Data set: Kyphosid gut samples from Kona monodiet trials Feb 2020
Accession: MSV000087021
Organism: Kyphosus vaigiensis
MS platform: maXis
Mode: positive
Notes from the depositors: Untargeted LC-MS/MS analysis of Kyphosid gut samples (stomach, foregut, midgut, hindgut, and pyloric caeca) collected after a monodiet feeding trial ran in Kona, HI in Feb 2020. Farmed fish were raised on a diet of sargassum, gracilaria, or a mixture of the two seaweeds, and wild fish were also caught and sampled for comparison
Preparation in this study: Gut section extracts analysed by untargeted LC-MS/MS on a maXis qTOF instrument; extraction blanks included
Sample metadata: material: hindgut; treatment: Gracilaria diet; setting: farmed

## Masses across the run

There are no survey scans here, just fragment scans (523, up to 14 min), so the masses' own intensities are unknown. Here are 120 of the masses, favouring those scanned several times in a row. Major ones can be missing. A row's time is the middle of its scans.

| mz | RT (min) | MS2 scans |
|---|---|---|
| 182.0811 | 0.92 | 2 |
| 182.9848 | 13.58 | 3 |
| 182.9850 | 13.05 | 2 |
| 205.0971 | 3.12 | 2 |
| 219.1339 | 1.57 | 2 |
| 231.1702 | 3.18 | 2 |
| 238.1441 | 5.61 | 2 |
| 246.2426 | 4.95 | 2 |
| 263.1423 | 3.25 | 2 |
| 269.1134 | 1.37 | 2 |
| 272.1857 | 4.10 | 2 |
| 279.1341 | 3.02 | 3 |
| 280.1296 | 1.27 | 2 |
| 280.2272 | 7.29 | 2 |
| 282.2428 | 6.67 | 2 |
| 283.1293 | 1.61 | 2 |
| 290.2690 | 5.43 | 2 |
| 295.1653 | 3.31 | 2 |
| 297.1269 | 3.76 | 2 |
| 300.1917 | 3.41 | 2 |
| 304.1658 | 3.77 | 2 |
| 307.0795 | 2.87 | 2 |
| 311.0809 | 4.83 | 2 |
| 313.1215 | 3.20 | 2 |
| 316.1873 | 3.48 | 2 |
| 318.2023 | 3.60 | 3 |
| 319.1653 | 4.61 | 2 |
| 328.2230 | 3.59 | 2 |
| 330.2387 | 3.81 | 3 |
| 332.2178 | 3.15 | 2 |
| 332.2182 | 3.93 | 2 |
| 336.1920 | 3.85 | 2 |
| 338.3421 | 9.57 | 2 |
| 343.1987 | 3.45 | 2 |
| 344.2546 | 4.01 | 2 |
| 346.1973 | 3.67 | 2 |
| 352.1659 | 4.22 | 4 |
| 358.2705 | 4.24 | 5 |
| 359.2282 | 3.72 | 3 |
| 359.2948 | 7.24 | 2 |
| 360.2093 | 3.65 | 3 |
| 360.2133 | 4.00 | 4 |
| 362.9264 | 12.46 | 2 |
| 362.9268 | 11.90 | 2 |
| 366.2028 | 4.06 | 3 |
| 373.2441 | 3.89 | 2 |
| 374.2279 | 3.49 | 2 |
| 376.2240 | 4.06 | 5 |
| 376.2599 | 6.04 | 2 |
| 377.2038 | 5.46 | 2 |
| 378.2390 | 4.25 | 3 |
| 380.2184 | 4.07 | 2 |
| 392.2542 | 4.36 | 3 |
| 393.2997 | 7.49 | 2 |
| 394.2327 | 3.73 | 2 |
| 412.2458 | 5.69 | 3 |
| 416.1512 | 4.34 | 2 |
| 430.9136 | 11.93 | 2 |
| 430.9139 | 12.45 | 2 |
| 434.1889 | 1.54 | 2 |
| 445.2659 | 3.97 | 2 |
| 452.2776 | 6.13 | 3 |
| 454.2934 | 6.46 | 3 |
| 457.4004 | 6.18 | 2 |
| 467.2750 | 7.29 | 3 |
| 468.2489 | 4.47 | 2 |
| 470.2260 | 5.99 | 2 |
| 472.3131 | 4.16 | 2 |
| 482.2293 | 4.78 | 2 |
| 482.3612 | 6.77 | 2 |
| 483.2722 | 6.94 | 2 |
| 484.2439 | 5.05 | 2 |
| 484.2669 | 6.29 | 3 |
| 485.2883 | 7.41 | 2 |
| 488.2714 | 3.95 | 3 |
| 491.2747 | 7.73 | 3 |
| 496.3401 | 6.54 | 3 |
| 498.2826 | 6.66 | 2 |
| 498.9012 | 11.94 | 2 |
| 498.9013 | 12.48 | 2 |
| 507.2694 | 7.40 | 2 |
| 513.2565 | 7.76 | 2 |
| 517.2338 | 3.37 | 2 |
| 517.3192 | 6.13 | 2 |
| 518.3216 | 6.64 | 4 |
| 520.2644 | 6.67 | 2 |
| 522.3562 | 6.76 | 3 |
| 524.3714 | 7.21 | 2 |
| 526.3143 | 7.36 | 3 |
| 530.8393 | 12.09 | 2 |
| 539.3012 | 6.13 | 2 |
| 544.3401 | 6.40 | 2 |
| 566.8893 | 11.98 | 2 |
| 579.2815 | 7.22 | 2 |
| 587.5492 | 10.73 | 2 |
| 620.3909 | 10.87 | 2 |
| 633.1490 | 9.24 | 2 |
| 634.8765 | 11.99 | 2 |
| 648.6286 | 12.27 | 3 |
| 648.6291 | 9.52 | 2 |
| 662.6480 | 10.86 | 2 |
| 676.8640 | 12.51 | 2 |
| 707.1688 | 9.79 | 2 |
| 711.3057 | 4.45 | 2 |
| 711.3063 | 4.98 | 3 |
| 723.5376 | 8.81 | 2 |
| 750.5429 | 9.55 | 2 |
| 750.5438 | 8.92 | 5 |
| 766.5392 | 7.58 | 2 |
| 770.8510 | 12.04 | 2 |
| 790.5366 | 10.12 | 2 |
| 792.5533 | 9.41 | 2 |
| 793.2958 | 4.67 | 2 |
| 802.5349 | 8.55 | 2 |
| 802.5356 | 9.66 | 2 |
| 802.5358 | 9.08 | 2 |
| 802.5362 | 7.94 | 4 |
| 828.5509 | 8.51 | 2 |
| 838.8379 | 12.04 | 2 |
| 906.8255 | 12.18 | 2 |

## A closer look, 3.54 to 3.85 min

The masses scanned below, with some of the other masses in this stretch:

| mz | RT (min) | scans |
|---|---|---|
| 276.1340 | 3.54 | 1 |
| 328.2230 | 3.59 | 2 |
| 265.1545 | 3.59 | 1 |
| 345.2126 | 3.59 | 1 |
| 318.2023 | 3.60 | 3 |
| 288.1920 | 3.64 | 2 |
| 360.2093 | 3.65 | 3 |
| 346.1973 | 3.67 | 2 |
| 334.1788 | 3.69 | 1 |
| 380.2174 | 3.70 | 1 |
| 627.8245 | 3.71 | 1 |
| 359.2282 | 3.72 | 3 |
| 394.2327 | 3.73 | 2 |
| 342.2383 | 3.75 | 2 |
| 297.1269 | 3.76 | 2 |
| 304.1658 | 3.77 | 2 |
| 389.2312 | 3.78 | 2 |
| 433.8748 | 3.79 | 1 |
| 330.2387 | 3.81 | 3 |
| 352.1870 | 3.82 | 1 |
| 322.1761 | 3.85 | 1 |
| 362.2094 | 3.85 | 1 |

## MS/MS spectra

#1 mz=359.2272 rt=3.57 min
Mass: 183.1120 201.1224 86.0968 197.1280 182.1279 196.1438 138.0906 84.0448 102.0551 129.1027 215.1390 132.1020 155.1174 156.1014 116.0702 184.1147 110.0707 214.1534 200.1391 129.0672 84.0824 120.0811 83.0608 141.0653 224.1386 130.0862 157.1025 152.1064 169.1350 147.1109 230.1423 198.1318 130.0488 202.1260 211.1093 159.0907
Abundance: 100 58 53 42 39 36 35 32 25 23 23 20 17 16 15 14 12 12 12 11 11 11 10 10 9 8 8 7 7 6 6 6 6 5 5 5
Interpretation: Likely formula C16H30N4O5 ([M+H]+, ion C16H31N4O5+).
Peak formulas, by exact mass:
  224.1386 C11H18N3O2+
  215.1390 C10H19N2O3+
  201.1224 C9H17N2O3+
  200.1391 C9H18N3O2+
  197.1280 C10H17N2O2+
  196.1438 C10H18N3O+
  183.1120 C9H15N2O2+
  182.1279 C9H16N3O+
  159.0907 C10H11N2+
  156.1014 C8H14NO2+
  155.1174 C8H15N2O+
  152.1064 C9H14NO+
  141.0653 C6H9N2O2+
  138.0906 C8H12NO+
  132.1020 C6H14NO2+
  130.0862 C6H12NO2+
  129.1027 C6H13N2O+
  120.0811 C8H10N+
  116.0702 C5H10NO2+
  110.0707 C5H8N3+
  102.0551 C4H8NO2+
  86.0968 C5H12N+
  84.0448 C4H6NO+
  83.0608 C4H7N2+

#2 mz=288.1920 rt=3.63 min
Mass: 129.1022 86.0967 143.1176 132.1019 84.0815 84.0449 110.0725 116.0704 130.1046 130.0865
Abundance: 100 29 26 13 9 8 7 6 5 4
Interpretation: Likely formula C13H25N3O4 ([M+H]+, ion C13H26N3O4+).
Structure candidates for C13H25N3O4 [M+H]+, most likely first:
  Gly-Ile-Val, CCC(C)C(NC(=O)CN)C(=O)NC(C(=O)O)C(C)C (0.07)
  Gly-Val-Ile, CCC(C)C(NC(=O)C(NC(=O)CN)C(C)C)C(=O)O (0.06)
  not listed (0.87)
Peak formulas, by exact mass:
  143.1176 C7H15N2O+
  132.1019 C6H14NO2+
  130.0865 C6H12NO2+
  129.1022 C6H13N2O+
  116.0704 C5H10NO2+
  86.0967 C5H12N+
  84.0815 C5H10N+
  84.0449 C4H6NO+

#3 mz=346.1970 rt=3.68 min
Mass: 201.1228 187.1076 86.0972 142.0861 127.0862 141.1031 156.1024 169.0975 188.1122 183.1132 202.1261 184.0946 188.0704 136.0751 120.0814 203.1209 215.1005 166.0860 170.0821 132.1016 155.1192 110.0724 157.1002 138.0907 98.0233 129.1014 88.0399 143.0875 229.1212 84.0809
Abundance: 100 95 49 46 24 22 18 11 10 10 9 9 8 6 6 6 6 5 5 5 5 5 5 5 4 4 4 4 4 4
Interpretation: Tentatively Leu-Asp-Val, CC(C)CC(N)C(=O)NC(CC(=O)O)C(=O)NC(C(=O)O)C(C)C or a related isomer (C15H27N3O6, [M+H]+).
Peak formulas, by exact mass:
  201.1228 C9H17N2O3+
  188.0704 C11H10NO2+
  187.1076 C8H15N2O3+
  183.1132 C9H15N2O2+
  170.0821 C8H12NO3+
  169.0975 C8H13N2O2+
  166.0860 C9H12NO2+
  157.1002 C12H13+
  156.1024 C8H14NO2+
  142.0861 C7H12NO2+
  141.1031 C7H13N2O+
  138.0907 C8H12NO+
  136.0751 C8H10NO+
  132.1016 C6H14NO2+
  129.1014 C6H13N2O+
  127.0862 C6H11N2O+
  120.0814 C8H10N+
  98.0233 C4H4NO2+
  88.0399 C3H6NO2+
  86.0972 C5H12N+
  84.0809 C5H10N+

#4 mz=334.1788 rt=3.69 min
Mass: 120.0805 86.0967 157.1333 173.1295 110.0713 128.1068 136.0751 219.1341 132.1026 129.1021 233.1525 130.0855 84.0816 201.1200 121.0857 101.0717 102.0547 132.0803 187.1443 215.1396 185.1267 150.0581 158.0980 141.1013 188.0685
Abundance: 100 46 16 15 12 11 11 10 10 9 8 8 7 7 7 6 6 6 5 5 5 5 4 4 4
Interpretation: Likely formula C14H27N3O4S ([M+H]+, ion C14H28N3O4S+). A better scan would help confirm this.
Structure candidates for C14H27N3O4S [M+H]+, most likely first:
  Ala-Ile-Met, CCC(C)C(NC(=O)C(C)N)C(=O)NC(CCSC)C(=O)O (0.26)
  Ala-Leu-Met, CSCCC(NC(=O)C(CC(C)C)NC(=O)C(C)N)C(=O)O (0.07)
  not listed (0.67)
Peak formulas, by exact mass:
  219.1341 C9H19N2O4+
  215.1396 C10H19N2O3+
  187.1443 C9H19N2O2+
  157.1333 C8H17N2O+
  150.0581 C5H12NO2S+
  141.1013 C7H13N2O+
  136.0751 C8H10NO+
  132.1026 C6H14NO2+
  132.0803 C9H10N+
  130.0855 C6H12NO2+
  129.1021 C6H13N2O+
  128.1068 C7H14NO+
  120.0805 C8H10N+
  110.0713 C5H8N3+
  102.0547 C4H8NO2+
  101.0717 C4H9N2O+
  86.0967 C5H12N+
  84.0816 C5H10N+

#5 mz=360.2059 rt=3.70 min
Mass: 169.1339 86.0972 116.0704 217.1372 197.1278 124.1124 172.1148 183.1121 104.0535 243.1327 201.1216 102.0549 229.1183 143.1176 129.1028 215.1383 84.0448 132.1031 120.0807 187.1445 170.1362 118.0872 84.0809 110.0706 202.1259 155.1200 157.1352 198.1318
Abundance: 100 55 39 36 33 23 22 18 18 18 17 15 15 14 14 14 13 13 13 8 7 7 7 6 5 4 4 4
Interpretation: Fragments with one fitting formula: 169.1339 C9H17N2O+, 143.1176 C7H15N2O+, 129.1028 C6H13N2O+, 124.1124 C8H14N+, 120.0807 C8H10N+, 116.0704 C5H10NO2+, 110.0706 C5H8N3+, 102.0549 C4H8NO2+, 84.0809 C5H10N+, 84.0448 C4H6NO+. Formula: undetermined. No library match.

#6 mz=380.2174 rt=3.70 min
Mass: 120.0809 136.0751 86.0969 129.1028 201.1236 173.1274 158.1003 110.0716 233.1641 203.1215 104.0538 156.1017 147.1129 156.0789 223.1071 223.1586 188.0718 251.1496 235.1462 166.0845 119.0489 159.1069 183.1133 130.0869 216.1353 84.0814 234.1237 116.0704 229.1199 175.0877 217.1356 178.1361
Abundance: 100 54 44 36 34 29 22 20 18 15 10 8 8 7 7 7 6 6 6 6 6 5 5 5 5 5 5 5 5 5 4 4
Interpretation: Likely formula C19H29N3O5 ([M+H]+, ion C19H30N3O5+).
Peak formulas, by exact mass:
  234.1237 C12H16N3O2+
  233.1641 C14H21N2O+
  223.1071 C11H15N2O3+
  201.1236 C9H17N2O3+
  183.1133 C9H15N2O2+
  173.1274 C8H17N2O2+
  156.1017 C8H14NO2+
  147.1129 C6H15N2O2+
  136.0751 C8H10NO+
  130.0869 C6H12NO2+
  129.1028 C6H13N2O+
  120.0809 C8H10N+
  119.0489 C8H7O+
  116.0704 C5H10NO2+
  110.0716 C5H8N3+
  86.0969 C5H12N+
  84.0814 C5H10N+

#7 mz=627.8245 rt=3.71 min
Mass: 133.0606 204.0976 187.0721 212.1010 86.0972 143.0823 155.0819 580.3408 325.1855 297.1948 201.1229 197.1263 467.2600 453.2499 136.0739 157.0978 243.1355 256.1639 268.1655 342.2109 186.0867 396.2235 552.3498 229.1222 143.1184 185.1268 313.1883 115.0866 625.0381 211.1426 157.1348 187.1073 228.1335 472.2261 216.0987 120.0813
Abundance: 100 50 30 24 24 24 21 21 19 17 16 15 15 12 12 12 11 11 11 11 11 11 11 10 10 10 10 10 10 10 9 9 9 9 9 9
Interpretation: Fragments with one fitting formula: 155.0819 C7H11N2O2+, 143.1184 C7H15N2O+, 120.0813 C8H10N+, 115.0866 C5H11N2O+. Formula: undetermined. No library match.

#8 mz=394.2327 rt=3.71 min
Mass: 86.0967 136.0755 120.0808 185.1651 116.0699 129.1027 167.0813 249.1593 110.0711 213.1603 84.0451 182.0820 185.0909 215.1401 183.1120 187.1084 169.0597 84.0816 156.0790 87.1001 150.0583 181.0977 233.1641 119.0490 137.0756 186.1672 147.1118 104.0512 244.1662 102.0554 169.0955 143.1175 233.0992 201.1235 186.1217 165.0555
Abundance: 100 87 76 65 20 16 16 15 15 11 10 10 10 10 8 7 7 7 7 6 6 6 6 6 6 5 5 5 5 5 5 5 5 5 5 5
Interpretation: Ion formula probably C20H32N3O5+. A better scan would help confirm this.
Peak formulas, by exact mass:
  249.1593 C14H21N2O2+
  244.1662 C11H22N3O3+
  233.1641 C14H21N2O+
  213.1603 C11H21N2O2+
  201.1235 C9H17N2O3+
  187.1084 C8H15N2O3+
  185.1651 C10H21N2O+
  183.1120 C9H15N2O2+
  182.0820 C9H12NO3+
  181.0977 C9H13N2O2+
  167.0813 C8H11N2O2+
  165.0555 C9H9O3+
  147.1118 C6H15N2O2+
  143.1175 C7H15N2O+
  136.0755 C8H10NO+
  129.1027 C6H13N2O+
  120.0808 C8H10N+
  119.0490 C8H7O+
  116.0699 C5H10NO2+
  110.0711 C5H8N3+
  102.0554 C4H8NO2+
  86.0967 C5H12N+
  84.0816 C5H10N+
  84.0451 C4H6NO+

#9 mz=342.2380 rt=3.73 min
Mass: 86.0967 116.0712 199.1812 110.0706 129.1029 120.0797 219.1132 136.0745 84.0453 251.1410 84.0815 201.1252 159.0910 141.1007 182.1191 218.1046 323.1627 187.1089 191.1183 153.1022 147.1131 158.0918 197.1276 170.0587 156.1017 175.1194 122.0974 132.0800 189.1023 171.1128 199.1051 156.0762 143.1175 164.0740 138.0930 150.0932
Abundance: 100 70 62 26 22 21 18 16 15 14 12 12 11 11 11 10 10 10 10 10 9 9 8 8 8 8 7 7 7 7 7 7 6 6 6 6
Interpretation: Tentatively Ile-Ile-Pro, CCC(C)C(N)C(=O)NC(C(=O)N1CCCC1C(=O)O)C(C)CC or a related isomer (C17H31N3O4, [M+H]+). Likely class: Carboxylic acids and derivatives. A better scan would help confirm this.
Structure candidates for C17H31N3O4 [M+H]+, most likely first:
  Ile-Ile-Pro, CCC(C)C(N)C(=O)NC(C(=O)N1CCCC1C(=O)O)C(C)CC (0.22)
  Ile-Leu-Pro, CCC(C)C(N)C(=O)NC(CC(C)C)C(=O)N1CCCC1C(=O)O (0.07)
  Leu-Ile-Pro, CCC(C)C(NC(=O)C(N)CC(C)C)C(=O)N1CCCC1C(=O)O (0.05)
  Leu-Leu-Pro, CC(C)CC(N)C(=O)NC(CC(C)C)C(=O)N1CCCC1C(=O)O (0.04)
  not listed (0.62)
Peak formulas, by exact mass:
  199.1812 C11H23N2O+
  197.1276 C10H17N2O2+
  171.1128 C8H15N2O2+
  159.0910 C10H11N2+
  158.0918 C6H12N3O2+
  156.1017 C8H14NO2+
  156.0762 C6H10N3O2+
  153.1022 C8H13N2O+
  147.1131 C6H15N2O2+
  143.1175 C7H15N2O+
  132.0800 C9H10N+
  129.1029 C6H13N2O+
  122.0974 C8H12N+
  116.0712 C5H10NO2+
  110.0706 C5H8N3+
  86.0967 C5H12N+
  84.0815 C5H10N+
  84.0453 C4H6NO+

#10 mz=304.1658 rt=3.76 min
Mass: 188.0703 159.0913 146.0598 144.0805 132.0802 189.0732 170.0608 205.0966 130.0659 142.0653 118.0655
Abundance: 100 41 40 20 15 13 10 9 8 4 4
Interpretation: Tentatively Val-trp, CC(C)C(N)C(=O)NC(Cc1c[nH]c2ccccc12)C(=O)O or a related isomer (C16H21N3O3, [M+H]+).
Peak formulas, by exact mass:
  205.0966 C11H13N2O2+ loss of C5H9NO
  188.0703 C11H10NO2+
  170.0608 C11H8NO+
  159.0913 C10H11N2+
  146.0598 C9H8NO+
  144.0805 C10H10N+
  142.0653 C10H8N+
  132.0802 C9H10N+
  130.0659 C9H8N+
  118.0655 C8H8N+

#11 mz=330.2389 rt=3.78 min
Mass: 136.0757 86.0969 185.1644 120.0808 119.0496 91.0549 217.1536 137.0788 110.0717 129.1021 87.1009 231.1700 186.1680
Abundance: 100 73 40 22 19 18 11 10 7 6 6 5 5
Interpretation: Tentatively Ile-Val-Val, CCC(C)C(N)C(=O)NC(C(=O)NC(C(=O)O)C(C)C)C(C)C or a related isomer (C16H31N3O4, [M+H]+).
Structure candidates for C16H31N3O4 [M+H]+, most likely first:
  Ile-Val-Val, CCC(C)C(N)C(=O)NC(C(=O)NC(C(=O)O)C(C)C)C(C)C (0.17)
  Leu-Val-Val, CC(C)CC(N)C(=O)NC(C(=O)NC(C(=O)O)C(C)C)C(C)C (0.09)
  Val-Leu-Val, CC(C)CC(NC(=O)C(N)C(C)C)C(=O)NC(C(=O)O)C(C)C (0.03)
  not listed (0.71)
Peak formulas, by exact mass:
  231.1700 C11H23N2O3+ loss of C5H9NO
  185.1644 C10H21N2O+
  136.0757 C8H10NO+
  129.1021 C6H13N2O+
  120.0808 C8H10N+
  119.0496 C8H7O+
  110.0717 C5H8N3+
  91.0549 C7H7+
  86.0969 C5H12N+

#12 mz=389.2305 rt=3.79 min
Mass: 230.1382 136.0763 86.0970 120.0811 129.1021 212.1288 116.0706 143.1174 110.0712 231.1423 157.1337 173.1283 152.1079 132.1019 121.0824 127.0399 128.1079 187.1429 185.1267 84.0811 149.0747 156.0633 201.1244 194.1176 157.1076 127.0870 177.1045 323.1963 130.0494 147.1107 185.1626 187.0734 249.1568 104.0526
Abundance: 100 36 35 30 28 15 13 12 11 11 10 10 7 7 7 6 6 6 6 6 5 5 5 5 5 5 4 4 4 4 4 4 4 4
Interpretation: Ion formula probably C18H33N2O7+. A better scan would help confirm this.
Peak formulas, by exact mass:
  323.1963 C17H27N2O4+
  230.1382 C11H20NO4+
  212.1288 C11H18NO3+
  194.1176 C11H16NO2+
  173.1283 C8H17N2O2+
  157.1337 C8H17N2O+
  152.1079 C9H14NO+
  143.1174 C7H15N2O+
  136.0763 C8H10NO+
  132.1019 C6H14NO2+
  130.0494 C5H8NO3+
  129.1021 C6H13N2O+
  128.1079 C7H14NO+
  127.0870 C6H11N2O+
  127.0399 C6H7O3+
  120.0811 C8H10N+
  116.0706 C5H10NO2+
  86.0970 C5H12N+
  84.0811 C5H10N+

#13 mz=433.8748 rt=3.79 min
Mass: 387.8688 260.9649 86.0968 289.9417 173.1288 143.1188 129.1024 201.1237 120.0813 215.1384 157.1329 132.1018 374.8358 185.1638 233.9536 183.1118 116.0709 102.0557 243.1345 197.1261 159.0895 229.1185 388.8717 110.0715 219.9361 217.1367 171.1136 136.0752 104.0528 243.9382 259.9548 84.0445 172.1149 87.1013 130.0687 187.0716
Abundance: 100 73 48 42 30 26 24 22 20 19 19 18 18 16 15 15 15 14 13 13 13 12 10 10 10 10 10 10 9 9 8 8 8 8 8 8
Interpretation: Losses from the precursor: CH2O2 to 387.8688. Fragments with one fitting formula: 173.1288 C8H17N2O2+, 132.1018 C6H14NO2+, 129.1024 C6H13N2O+, 120.0813 C8H10N+, 116.0709 C5H10NO2+, 110.0715 C5H8N3+, 86.0968 C5H12N+, 84.0445 C4H6NO+. Possible markers: 120.0813 (phenylalanine immonium), 86.0968 (leucine or isoleucine immonium). Formula: undetermined. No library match.

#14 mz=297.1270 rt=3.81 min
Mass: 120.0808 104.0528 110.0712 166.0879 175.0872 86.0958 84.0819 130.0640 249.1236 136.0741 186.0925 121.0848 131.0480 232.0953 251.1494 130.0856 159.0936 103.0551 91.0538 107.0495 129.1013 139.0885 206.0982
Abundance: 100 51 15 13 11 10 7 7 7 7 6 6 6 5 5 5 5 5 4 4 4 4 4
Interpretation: Likely H-Met-Phe-OH, CSCCC(N)C(=O)NC(Cc1ccccc1)C(=O)O or a close isomer (C14H20N2O3S, [M+H]+).
Structure candidates for C14H20N2O3S [M+H]+, most likely first:
  H-Met-Phe-OH, CSCCC(N)C(=O)NC(Cc1ccccc1)C(=O)O (0.47)
  not listed (0.53)
Peak formulas, by exact mass:
  249.1236 C13H17N2O3+ loss of CH4S
  175.0872 C10H11N2O+
  130.0856 C6H12NO2+
  129.1013 C6H13N2O+
  120.0808 C8H10N+
  107.0495 C7H7O+
  104.0528 C4H10NS+
  103.0551 C8H7+
  91.0538 C7H7+
  86.0958 C5H12N+

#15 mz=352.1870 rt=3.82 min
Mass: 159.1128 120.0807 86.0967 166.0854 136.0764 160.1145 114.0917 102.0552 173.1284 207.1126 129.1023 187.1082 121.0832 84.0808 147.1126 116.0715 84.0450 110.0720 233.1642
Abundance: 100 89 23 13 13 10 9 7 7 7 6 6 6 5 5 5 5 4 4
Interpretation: Tentatively Val-Ser-Phe, CC(C)C(N)C(=O)NC(CO)C(=O)NC(Cc1ccccc1)C(=O)O or a related isomer (C17H25N3O5, [M+H]+).
Peak formulas, by exact mass:
  233.1642 C14H21N2O+
  207.1126 C11H15N2O2+
  187.1082 C8H15N2O3+
  173.1284 C8H17N2O2+
  166.0854 C9H12NO2+
  159.1128 C7H15N2O2+
  147.1126 C6H15N2O2+
  136.0764 C8H10NO+
  129.1023 C6H13N2O+
  120.0807 C8H10N+
  116.0715 C5H10NO2+
  114.0917 C6H12NO+
  110.0720 C5H8N3+
  102.0552 C4H8NO2+
  86.0967 C5H12N+
  84.0808 C5H10N+
  84.0450 C4H6NO+

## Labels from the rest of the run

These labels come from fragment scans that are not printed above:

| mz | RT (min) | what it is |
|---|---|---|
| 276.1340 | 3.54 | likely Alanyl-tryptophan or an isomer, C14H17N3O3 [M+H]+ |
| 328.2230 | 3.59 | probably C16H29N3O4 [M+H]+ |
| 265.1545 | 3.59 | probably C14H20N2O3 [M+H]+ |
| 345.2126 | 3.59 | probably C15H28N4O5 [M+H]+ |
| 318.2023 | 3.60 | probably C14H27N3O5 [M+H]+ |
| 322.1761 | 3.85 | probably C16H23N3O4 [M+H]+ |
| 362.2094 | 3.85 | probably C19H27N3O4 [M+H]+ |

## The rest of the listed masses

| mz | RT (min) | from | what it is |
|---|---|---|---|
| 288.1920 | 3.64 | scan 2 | probably C13H25N3O4 [M+H]+ |
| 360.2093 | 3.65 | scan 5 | unknown |
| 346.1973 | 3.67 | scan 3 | tentatively Leu-Asp-Val or an isomer, C15H27N3O6 [M+H]+ |
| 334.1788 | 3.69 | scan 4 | probably C14H27N3O4S [M+H]+ |
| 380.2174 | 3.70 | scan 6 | probably C19H29N3O5 [M+H]+ |
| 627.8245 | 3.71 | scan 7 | unknown |
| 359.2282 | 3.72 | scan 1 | probably C16H30N4O5 [M+H]+ |
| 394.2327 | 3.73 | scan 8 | tentatively C20H32N3O5+ |
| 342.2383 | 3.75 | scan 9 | tentatively Ile-Ile-Pro or an isomer, C17H31N3O4 [M+H]+ |
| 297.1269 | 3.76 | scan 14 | likely H-Met-Phe-OH or an isomer, C14H20N2O3S [M+H]+ |
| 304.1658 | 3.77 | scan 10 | tentatively Val-trp or an isomer, C16H21N3O3 [M+H]+ |
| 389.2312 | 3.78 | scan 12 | tentatively C18H33N2O7+ |
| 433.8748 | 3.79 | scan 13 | unknown |
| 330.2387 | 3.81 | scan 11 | tentatively Ile-Val-Val or an isomer, C16H31N3O4 [M+H]+ |
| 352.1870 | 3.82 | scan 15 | tentatively Val-Ser-Phe or an isomer, C17H25N3O5 [M+H]+ |